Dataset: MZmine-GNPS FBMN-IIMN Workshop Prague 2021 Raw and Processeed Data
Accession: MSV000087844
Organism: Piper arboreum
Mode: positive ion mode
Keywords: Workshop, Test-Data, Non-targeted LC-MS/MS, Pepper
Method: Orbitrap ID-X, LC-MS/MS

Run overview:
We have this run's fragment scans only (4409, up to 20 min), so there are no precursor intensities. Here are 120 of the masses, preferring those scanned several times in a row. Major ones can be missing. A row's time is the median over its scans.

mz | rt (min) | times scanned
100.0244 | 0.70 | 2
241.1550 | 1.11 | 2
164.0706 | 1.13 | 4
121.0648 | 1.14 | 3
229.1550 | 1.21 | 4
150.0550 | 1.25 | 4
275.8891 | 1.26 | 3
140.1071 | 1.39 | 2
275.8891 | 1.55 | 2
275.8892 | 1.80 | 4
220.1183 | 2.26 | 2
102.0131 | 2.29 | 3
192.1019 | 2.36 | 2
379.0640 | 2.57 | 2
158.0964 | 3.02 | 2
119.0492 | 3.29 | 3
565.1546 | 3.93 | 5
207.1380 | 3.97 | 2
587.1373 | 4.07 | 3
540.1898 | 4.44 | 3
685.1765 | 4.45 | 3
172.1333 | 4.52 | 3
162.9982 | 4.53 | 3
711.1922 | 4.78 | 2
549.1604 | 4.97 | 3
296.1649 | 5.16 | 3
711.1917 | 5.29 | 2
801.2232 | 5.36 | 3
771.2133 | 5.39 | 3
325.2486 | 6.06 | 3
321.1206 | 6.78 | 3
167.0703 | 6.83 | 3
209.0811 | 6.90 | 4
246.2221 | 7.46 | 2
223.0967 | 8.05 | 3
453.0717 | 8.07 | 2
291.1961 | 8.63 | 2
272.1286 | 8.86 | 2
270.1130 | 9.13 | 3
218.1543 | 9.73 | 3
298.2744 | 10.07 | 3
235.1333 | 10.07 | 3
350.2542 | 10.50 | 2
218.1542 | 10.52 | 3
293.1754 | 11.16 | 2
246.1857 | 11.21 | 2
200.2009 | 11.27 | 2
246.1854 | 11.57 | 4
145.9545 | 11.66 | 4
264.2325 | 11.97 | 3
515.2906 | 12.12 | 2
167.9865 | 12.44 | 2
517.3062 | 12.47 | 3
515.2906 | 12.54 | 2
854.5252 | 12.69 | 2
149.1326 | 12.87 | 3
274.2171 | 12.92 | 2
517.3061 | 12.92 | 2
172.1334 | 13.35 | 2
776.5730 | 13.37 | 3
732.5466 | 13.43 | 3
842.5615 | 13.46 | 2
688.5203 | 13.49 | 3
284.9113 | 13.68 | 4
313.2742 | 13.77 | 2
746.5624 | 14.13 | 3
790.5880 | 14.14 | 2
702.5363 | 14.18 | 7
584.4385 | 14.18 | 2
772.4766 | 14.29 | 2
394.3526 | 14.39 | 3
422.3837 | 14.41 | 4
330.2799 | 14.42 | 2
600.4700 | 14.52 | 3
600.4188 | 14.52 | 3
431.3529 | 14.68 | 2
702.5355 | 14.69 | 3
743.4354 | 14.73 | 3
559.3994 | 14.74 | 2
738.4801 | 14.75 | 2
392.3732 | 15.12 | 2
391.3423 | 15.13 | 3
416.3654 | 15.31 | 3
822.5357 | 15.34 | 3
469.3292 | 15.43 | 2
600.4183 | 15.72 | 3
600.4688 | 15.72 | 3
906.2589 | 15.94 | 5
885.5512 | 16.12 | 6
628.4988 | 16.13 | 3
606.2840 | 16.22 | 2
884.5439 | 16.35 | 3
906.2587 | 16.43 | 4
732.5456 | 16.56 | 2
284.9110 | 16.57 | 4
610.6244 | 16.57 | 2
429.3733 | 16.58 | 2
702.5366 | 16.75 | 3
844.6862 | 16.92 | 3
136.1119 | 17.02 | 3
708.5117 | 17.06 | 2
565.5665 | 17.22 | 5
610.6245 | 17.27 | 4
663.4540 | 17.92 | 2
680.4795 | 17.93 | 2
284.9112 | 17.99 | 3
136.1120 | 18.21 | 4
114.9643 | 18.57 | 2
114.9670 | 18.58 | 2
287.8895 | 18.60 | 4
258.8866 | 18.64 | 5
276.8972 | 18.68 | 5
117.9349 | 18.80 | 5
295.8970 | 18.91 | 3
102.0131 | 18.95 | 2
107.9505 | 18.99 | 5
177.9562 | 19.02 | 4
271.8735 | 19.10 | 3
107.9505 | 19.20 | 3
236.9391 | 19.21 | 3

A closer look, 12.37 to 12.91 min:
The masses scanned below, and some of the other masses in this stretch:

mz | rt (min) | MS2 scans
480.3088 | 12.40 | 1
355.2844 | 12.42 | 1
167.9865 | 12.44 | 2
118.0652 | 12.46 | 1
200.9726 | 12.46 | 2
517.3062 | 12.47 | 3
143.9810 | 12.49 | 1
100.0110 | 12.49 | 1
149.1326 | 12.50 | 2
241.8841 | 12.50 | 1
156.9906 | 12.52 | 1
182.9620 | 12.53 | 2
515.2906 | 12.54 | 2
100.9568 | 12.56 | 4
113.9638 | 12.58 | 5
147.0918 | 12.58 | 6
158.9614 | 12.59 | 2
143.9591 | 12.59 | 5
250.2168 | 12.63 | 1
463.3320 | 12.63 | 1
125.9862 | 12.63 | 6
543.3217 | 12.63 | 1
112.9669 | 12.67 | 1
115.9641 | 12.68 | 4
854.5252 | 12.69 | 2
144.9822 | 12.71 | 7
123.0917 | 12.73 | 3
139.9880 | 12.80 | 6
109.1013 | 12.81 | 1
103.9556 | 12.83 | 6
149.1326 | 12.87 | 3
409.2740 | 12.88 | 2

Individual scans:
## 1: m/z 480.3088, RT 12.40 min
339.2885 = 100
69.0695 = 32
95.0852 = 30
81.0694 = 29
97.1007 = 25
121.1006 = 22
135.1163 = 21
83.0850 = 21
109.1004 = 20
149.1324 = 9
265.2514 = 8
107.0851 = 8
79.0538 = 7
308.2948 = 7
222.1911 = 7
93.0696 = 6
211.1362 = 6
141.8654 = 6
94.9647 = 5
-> Level 3: LPE 18:1 | C23H46NO7P | [M+H]+. Double-bond position and branching are not determined.
Peak assignments:
  69.0695: C5H9+
  79.0538: C6H7+
  81.0694: C6H9+
  83.0850: C6H11+
  93.0696: C7H9+
  95.0852: C7H11+
  97.1007: C7H13+
  107.0851: C8H11+
  109.1004: C8H13+
  121.1006: C9H13+
  135.1163: C10H15+
  149.1324: C11H17+
  265.2514: C18H33O+
  308.2948: C20H38NO+
  339.2885: C21H39O3+

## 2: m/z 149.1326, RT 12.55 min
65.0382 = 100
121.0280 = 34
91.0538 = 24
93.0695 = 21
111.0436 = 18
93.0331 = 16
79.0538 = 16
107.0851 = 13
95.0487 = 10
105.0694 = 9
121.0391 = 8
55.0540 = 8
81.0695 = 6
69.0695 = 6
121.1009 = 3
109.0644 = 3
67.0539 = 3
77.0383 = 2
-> Ion formula C11H17+; adduct and structure open. (p = 1.00).
Peak assignments:
  55.0540: C4H7+ (C7H10 lost)
  65.0382: C5H5+ (C6H12 lost)
  69.0695: C5H9+ (C6H8 lost)
  79.0538: C6H7+ (C5H10 lost)
  81.0695: C6H9+ (C5H8 lost)
  91.0538: C7H7+ (C4H10 lost)
  93.0695: C7H9+ (C4H8 lost)
  105.0694: C8H9+ (C3H8 lost)
  107.0851: C8H11+ (C3H6 lost)

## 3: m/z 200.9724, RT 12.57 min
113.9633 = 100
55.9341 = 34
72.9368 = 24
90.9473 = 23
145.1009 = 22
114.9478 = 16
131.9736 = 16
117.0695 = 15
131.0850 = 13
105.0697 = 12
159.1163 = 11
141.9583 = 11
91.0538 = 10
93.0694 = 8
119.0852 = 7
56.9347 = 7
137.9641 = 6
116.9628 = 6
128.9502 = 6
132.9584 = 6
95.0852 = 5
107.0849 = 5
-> Reads as iron adduct ion (FeC5H7NO4+). (p = 0.96)

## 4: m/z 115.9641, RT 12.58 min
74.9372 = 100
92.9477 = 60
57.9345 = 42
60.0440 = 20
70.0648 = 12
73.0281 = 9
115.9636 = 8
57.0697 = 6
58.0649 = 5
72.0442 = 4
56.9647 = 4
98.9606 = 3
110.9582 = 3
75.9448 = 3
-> Reads as nickel adduct ion (NiC2H4NO+). (p = 0.86)

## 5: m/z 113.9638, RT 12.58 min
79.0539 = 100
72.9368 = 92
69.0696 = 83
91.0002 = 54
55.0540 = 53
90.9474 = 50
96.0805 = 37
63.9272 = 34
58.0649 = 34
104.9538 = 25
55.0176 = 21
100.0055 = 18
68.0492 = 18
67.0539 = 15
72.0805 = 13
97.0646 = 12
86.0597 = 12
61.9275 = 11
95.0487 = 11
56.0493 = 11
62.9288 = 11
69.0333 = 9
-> No confident formula. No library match.

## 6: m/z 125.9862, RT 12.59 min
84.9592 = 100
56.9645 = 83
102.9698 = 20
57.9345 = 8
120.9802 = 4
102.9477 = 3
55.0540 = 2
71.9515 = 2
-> Reads as calcium adduct ion (CaC3H4NO2+). (p = 0.65)

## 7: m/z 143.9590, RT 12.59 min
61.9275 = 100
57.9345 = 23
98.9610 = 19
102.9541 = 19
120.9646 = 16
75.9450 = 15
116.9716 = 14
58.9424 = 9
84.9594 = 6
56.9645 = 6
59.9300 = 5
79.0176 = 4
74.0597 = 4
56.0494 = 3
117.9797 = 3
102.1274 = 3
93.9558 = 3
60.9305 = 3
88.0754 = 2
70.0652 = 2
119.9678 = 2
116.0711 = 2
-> Likely inorganic or metal-containing ion. (p = 0.80)

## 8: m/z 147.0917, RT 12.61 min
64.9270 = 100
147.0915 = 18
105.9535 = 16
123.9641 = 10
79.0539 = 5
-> Ion formula C9H11N2+; adduct and structure open. This scan alone may not settle the call. Much of the strong signal is not assigned to this ion.

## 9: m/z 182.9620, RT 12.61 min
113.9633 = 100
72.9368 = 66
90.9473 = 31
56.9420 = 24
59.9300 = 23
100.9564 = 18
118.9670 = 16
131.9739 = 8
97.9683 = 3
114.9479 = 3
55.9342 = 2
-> Likely inorganic or metal-containing ion. (p = 0.80)

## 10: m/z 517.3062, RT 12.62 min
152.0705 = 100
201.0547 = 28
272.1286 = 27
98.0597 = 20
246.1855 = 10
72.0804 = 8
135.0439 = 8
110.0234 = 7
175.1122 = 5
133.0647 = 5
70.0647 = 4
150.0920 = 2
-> Formula candidates: C32H41N2O4+, score 0.56. The first would be C32H40N2O4 as [M+H]+. Assuming C32H41N2O4+: fragments: 246.1855 C16H24NO+, 201.0547 C12H9O3+, 152.0705 C8H10NO2+, 135.0439 C8H7O2+, 133.0647 C9H9O+, 110.0234 C5H4NO2+, 98.0597 C5H8NO+, 72.0804 C4H10N+. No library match.

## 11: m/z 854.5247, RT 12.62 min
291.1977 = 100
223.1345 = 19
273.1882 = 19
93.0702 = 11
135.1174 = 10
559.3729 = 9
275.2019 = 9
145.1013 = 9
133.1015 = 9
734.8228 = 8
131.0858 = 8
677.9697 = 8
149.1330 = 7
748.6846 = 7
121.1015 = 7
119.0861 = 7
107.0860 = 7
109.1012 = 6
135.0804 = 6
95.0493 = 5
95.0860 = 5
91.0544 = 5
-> Fragments with one fitting formula: 145.1013 C11H13+, 135.0804 C9H11O+, 131.0858 C10H11+, 109.1012 C8H13+, 95.0493 C6H7O+, 93.0702 C7H9+. No confident formula. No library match.

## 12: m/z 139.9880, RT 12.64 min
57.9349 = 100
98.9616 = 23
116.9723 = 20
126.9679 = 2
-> Likely inorganic or metal-containing ion. (p = 0.80)

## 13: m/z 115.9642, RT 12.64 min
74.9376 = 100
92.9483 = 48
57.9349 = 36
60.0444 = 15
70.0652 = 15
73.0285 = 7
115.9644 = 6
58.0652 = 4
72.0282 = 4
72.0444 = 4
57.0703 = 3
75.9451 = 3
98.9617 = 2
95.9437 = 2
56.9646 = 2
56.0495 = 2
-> Reads as nickel adduct ion (NiC2H4NO+). (p = 0.86)

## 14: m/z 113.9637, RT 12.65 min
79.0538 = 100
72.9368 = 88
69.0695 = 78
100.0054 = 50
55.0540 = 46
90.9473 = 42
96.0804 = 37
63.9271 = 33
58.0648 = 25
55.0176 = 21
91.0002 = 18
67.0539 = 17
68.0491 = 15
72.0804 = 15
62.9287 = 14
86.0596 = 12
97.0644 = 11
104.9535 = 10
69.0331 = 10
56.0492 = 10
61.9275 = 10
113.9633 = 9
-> No confident formula. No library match.

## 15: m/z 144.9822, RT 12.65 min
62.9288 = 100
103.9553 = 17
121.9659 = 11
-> Likely inorganic or metal-containing ion. (p = 0.80)

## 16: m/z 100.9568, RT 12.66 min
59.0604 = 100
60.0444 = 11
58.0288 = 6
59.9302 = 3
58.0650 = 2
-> No confident formula. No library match.

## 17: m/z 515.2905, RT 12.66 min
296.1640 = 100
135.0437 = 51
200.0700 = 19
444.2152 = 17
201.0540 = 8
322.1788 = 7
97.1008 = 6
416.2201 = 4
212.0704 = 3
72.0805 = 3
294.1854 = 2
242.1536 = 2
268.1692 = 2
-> Formula candidates: C32H39N2O4+, score 0.59. The first would be C32H38N2O4 as [M+H]+. Assuming C32H39N2O4+: assigned product ions: 444.2152 C28H30NO4+, 322.1788 C21H24NO2+, 296.1640 C19H22NO2+, 201.0540 C12H9O3+, 200.0700 C12H10NO2+, 135.0437 C8H7O2+, 97.1008 C7H13+. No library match.

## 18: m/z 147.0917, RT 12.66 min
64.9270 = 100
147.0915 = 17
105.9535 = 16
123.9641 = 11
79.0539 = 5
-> Ion formula C9H11N2+; adduct and structure open. This scan alone may not settle the call. Much of the strong signal is not assigned to this ion.

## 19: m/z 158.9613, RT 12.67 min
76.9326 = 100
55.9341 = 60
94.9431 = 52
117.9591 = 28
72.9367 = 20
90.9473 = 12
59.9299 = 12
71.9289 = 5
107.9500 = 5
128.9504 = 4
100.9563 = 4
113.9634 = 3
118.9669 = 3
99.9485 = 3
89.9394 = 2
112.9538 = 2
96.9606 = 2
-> Likely salt cluster ion. (p = 0.80)

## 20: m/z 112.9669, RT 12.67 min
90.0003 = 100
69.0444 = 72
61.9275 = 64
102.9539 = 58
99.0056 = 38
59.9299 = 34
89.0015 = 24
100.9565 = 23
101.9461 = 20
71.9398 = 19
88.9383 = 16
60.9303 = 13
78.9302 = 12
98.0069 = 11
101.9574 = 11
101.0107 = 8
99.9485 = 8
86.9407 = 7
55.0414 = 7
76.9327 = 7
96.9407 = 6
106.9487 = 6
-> Likely inorganic or metal-containing ion. (p = 0.80)

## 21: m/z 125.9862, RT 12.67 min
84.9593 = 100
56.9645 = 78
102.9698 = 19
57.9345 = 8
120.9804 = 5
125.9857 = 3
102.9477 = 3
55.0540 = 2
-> Reads as calcium adduct ion (CaC3H4NO2+). (p = 0.65)

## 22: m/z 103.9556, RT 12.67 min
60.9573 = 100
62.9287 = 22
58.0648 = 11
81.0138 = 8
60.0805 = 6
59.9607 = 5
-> Likely inorganic or metal-containing ion. (p = 0.80)

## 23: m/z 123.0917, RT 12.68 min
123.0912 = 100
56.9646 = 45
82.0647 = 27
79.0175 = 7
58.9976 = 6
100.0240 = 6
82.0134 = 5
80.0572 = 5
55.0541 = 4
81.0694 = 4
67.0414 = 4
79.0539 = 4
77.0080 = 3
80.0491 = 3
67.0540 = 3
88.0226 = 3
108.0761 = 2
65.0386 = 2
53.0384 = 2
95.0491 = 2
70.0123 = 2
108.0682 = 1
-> Fragments with one fitting formula: 82.0647 C5H8N+, 81.0694 C6H9+, 80.0491 C5H6N+, 79.0539 C6H7+, 67.0540 C5H7+, 55.0541 C4H7+. No confident formula. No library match.

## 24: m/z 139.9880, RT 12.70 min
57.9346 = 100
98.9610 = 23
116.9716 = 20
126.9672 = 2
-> Likely inorganic or metal-containing ion. (p = 0.80)

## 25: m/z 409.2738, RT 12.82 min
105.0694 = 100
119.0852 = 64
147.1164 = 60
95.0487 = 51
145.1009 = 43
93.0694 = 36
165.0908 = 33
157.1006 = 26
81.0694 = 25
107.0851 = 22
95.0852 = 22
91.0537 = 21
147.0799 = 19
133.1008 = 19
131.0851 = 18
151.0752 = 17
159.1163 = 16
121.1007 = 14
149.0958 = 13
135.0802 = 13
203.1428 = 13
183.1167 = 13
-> Ion C27H37O3+, likely [M+H]+ of C27H36O3; structure open. (p = 0.81).
Peak assignments:
  81.0694: C6H9+
  91.0537: C7H7+
  93.0694: C7H9+
  95.0487: C6H7O+
  95.0852: C7H11+
  105.0694: C8H9+
  107.0851: C8H11+
  119.0852: C9H11+
  121.1007: C9H13+
  131.0851: C10H11+
  133.1008: C10H13+
  135.0802: C9H11O+
  145.1009: C11H13+
  147.0799: C10H11O+
  147.1164: C11H15+
  149.0958: C10H13O+
  151.0752: C9H11O2+
  157.1006: C12H13+
  159.1163: C12H15+
  165.0908: C10H13O2+
  183.1167: C14H15+
  203.1428: C14H19O+
Possible structures for C27H36O3 [M+H]+ (probability):
  Apo-10'-violaxanthal, CC(C=CC=O)=CC=CC=C(C)C=CC=C(C)C=CC12OC1(C)CC(O)CC2(C)C 0.23
  CC(C=CC=O)=CC=CC=C(C)C=CC=C(C)C1C=C2C(C)(C)CC(O)CC2(C)O1 (in silico) 0.05
  CC(=O)CCCC(C)(C)C(=O)C=CC(C)=CC=CC(C)=CC=CC=C(C)C=CC=O 0.03
  none of these 0.69

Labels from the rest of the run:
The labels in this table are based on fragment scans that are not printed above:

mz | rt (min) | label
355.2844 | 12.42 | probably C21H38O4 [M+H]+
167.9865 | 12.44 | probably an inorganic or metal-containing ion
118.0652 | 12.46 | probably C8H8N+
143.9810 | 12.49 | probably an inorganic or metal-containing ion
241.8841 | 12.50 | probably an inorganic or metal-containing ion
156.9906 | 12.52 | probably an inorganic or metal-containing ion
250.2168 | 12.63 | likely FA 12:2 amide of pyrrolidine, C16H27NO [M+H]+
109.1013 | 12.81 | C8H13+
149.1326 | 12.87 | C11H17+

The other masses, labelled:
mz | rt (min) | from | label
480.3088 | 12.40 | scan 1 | LPE 18:1, C23H46NO7P [M+H]+
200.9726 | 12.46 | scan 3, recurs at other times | probably an iron adduct ion (perhaps background, or a peak's tail)
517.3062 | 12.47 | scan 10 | unassigned
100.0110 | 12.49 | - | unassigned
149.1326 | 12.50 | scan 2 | C11H17+
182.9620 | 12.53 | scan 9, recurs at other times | probably an inorganic or metal-containing ion (perhaps background, or a peak's tail)
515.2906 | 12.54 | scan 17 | unassigned
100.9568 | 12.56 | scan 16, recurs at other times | unassigned (perhaps background, or a peak's tail)
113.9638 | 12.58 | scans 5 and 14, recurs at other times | unassigned (perhaps background, or a peak's tail)
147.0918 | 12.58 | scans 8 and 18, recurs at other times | probably C9H11N2+ (the spectrum may be mixed) (perhaps background, or a peak's tail)
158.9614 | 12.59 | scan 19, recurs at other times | probably a salt cluster ion (perhaps background, or a peak's tail)
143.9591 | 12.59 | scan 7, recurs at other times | probably an inorganic or metal-containing ion (perhaps background, or a peak's tail)
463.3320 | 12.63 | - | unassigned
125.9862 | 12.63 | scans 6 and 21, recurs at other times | probably a calcium adduct ion (perhaps background, or a peak's tail)
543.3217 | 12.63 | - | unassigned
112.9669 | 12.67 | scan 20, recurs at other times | probably an inorganic or metal-containing ion (perhaps background, or a peak's tail)
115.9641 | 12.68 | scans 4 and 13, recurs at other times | probably a nickel adduct ion (perhaps background, or a peak's tail)
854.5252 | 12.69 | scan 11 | unassigned
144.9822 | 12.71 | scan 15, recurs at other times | probably an inorganic or metal-containing ion (perhaps background, or a peak's tail)
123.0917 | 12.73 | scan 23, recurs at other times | unassigned (perhaps background, or a peak's tail)
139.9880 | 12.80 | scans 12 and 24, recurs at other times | probably an inorganic or metal-containing ion (perhaps background, or a peak's tail)
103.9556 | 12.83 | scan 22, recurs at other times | probably an inorganic or metal-containing ion (perhaps background, or a peak's tail)
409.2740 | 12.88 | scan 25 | probably C27H36O3 [M+H]+